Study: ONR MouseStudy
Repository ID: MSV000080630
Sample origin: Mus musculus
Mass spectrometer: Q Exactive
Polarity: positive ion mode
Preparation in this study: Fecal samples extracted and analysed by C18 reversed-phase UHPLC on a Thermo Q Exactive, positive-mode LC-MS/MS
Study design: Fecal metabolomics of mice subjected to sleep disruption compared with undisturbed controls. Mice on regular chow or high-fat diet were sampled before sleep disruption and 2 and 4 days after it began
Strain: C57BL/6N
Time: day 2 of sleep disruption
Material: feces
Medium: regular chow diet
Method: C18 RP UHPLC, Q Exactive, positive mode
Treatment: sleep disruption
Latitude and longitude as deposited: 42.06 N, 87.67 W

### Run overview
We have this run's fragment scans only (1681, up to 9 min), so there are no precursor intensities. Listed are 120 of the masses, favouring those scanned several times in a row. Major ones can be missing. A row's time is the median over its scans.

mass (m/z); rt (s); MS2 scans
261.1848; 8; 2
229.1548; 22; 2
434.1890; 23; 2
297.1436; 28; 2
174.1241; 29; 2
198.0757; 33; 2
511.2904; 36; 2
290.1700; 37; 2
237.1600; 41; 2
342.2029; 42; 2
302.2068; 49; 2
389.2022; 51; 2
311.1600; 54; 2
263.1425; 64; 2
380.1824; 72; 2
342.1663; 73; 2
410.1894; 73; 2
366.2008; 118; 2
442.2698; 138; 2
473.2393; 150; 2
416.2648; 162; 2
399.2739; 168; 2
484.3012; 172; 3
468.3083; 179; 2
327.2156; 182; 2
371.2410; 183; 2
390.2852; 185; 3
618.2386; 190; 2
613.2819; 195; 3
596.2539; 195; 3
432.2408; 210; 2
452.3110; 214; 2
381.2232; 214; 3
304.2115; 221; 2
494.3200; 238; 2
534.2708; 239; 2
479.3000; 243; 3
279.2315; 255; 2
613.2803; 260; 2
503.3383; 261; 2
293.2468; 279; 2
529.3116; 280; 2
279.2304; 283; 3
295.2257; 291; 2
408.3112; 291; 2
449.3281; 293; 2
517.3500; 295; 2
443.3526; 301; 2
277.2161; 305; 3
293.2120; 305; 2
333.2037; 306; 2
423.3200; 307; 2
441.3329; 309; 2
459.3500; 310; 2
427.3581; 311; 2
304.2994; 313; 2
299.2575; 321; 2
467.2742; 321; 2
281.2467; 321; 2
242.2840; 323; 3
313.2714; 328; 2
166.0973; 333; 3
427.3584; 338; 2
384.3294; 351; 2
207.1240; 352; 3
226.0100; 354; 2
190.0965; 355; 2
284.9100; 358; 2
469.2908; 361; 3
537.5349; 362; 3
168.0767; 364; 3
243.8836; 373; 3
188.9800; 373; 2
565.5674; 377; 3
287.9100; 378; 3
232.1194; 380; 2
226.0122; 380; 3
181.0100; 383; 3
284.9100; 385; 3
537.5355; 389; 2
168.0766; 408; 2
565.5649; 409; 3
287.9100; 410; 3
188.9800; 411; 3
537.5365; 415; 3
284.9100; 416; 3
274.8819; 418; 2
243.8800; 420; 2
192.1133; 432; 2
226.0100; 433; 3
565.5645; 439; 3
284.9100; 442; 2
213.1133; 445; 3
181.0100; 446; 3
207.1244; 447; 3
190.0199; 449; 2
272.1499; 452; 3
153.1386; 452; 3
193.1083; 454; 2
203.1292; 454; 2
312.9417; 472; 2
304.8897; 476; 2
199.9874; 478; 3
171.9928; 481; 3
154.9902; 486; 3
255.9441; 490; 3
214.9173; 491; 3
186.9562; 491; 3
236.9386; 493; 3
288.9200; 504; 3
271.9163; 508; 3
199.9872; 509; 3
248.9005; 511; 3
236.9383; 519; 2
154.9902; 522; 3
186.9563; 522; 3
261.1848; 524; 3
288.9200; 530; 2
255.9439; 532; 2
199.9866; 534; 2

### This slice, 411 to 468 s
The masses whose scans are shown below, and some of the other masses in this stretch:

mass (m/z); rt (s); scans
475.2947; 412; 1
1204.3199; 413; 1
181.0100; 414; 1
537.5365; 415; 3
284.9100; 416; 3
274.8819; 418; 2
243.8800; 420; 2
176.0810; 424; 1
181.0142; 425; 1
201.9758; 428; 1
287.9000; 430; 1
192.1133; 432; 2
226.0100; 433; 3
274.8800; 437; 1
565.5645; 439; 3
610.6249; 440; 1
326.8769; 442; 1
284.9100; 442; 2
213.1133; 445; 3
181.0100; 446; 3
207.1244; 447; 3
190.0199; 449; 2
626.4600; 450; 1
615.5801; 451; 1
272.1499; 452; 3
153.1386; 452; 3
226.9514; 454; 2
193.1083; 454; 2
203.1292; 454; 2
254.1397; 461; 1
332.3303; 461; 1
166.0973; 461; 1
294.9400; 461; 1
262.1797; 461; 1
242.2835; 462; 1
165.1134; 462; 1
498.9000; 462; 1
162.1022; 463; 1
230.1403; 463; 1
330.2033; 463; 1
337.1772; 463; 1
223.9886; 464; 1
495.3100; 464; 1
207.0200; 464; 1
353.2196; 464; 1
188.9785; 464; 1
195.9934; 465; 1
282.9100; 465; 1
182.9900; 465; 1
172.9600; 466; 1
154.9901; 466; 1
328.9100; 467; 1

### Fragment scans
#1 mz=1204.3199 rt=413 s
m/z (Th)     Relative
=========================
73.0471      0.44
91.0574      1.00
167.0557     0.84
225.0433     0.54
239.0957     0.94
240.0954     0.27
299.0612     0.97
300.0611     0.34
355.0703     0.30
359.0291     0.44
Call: Likely siloxane background ion.

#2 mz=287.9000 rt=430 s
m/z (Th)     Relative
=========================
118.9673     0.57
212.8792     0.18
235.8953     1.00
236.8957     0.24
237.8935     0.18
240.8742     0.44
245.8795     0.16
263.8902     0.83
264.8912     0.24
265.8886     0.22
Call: Likely inorganic or metal-containing ion.

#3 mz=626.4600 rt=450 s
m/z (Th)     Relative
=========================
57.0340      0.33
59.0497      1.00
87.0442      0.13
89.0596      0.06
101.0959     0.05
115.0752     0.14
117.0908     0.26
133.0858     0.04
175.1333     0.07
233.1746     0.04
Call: Small ions: 89.0596 C4H9O2+, 87.0442 C4H7O2+, 59.0497 C3H7O+, 57.0340 C3H5O+. No formula scored well. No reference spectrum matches.

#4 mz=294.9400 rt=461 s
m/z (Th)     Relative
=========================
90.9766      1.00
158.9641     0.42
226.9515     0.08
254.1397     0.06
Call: Likely salt cluster ion.

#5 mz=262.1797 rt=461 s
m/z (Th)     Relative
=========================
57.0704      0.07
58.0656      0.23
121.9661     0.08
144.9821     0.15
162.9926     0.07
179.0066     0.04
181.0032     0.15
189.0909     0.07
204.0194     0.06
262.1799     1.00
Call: Composition C16H24NO2+; not identified further. This scan alone may not settle the call.

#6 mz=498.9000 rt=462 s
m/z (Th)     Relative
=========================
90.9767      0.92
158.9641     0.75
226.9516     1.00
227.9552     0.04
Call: Likely salt cluster ion.

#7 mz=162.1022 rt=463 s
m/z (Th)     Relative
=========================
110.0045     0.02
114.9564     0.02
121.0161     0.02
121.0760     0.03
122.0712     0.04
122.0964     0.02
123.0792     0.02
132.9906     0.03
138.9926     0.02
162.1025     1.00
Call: Ion formula probably C9H12N3+.

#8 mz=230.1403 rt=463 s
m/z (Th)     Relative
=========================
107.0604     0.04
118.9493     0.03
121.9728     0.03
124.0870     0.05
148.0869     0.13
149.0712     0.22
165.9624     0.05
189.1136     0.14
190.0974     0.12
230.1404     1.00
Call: Ion formula probably C12H16N5+.

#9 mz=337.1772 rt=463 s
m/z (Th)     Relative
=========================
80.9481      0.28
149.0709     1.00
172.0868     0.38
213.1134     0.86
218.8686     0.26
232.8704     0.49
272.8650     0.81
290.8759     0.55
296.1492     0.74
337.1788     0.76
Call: Ion formula probably C18H21N6O+. This scan alone may not settle the call.
Peaks:
  149.0709 C8H9N2O+
  172.0868 C10H10N3+
  213.1134 C12H13N4+
  296.1492 C16H18N5O+ (C2H3N lost)
  337.1788 C18H21N6O+ (precursor)

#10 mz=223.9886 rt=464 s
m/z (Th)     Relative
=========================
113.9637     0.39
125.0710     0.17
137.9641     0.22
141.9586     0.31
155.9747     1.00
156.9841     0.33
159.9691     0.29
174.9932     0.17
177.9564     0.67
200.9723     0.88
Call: Likely inorganic or metal-containing ion.

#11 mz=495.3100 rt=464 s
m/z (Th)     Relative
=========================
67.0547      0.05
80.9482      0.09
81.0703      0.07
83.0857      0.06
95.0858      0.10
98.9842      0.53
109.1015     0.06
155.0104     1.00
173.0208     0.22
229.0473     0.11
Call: Likely formula C24H47O8P ([M+H]+, ion C24H48O8P+). Class: Glycerophospholipids.
Peaks:
  67.0547 C5H7+
  81.0703 C6H9+
  83.0857 C6H11+
  95.0858 C7H11+
  98.9842 H4O4P+
  109.1015 C8H13+
  155.0104 C3H8O5P+
  173.0208 C3H10O6P+
  229.0473 C6H14O7P+

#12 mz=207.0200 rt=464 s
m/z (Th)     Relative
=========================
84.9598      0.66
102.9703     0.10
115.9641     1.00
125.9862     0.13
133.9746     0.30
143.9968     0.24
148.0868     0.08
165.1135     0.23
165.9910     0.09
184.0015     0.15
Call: Likely inorganic or metal-containing ion.

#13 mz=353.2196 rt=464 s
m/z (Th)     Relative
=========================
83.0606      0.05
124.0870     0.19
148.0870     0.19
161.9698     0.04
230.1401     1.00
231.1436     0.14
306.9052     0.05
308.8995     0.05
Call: Likely magnesium adduct ion: MgC13H35N3O4S+.

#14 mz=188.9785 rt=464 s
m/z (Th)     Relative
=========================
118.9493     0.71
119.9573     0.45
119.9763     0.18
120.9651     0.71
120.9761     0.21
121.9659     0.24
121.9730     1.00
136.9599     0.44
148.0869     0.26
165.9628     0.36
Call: Likely inorganic or metal-containing ion.

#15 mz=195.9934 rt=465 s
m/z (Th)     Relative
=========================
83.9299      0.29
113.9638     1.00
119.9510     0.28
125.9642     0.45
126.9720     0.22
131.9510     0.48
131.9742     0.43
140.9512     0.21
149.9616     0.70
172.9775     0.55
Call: Likely inorganic or metal-containing ion.

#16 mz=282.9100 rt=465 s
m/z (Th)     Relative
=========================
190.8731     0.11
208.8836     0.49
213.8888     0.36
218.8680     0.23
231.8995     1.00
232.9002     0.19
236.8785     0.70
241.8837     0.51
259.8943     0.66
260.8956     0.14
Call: Likely inorganic or metal-containing ion.

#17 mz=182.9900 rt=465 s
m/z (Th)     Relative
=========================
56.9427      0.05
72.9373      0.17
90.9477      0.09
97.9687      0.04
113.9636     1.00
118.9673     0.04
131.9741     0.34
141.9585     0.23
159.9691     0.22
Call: Likely inorganic or metal-containing ion.

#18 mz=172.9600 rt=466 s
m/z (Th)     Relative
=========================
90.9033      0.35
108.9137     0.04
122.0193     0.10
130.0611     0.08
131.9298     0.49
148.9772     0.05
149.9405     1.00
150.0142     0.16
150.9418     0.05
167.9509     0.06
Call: Likely inorganic or metal-containing ion.

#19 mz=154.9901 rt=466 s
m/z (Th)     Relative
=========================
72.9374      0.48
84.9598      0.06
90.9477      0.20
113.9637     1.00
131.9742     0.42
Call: Likely inorganic or metal-containing ion.

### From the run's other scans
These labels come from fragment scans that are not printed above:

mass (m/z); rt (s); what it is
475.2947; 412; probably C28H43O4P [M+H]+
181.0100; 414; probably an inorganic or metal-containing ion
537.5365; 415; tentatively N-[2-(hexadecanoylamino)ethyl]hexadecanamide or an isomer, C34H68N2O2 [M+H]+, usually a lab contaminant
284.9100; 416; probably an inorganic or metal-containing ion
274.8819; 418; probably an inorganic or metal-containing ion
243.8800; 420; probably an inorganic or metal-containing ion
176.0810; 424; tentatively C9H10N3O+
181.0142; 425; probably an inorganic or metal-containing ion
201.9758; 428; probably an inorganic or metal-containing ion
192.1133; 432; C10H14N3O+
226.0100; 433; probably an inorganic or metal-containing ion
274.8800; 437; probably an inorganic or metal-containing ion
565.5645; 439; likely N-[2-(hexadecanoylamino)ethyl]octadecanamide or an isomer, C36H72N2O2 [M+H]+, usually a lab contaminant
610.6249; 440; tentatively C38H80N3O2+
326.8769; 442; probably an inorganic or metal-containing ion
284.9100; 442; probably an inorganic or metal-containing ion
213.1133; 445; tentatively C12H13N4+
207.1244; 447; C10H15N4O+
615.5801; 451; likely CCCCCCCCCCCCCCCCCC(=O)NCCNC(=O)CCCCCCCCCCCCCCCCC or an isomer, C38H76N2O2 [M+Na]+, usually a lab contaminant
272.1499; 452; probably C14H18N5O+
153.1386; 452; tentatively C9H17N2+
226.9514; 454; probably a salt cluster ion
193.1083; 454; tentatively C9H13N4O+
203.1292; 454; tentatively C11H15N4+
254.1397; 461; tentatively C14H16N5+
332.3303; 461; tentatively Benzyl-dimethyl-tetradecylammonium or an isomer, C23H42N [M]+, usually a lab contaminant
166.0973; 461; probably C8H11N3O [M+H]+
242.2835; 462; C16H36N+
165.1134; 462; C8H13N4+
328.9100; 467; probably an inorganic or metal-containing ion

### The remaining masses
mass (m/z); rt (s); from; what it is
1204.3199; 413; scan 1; probably a siloxane background ion
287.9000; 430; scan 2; probably an inorganic or metal-containing ion
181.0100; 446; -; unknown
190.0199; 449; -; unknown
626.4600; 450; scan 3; unknown
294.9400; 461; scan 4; probably a salt cluster ion
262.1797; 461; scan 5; probably C16H24NO2+
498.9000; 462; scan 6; probably a salt cluster ion
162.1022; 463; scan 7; tentatively C9H12N3+
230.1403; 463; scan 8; tentatively C12H16N5+
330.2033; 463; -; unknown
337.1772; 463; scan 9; tentatively C18H21N6O+
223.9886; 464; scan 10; probably an inorganic or metal-containing ion
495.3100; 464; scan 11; probably C24H47O8P [M+H]+
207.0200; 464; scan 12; probably an inorganic or metal-containing ion
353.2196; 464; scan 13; probably a magnesium adduct ion
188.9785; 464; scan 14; probably an inorganic or metal-containing ion
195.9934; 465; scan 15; probably an inorganic or metal-containing ion
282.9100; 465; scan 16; probably an inorganic or metal-containing ion
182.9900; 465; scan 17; probably an inorganic or metal-containing ion
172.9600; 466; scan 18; probably an inorganic or metal-containing ion
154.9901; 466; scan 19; probably an inorganic or metal-containing ion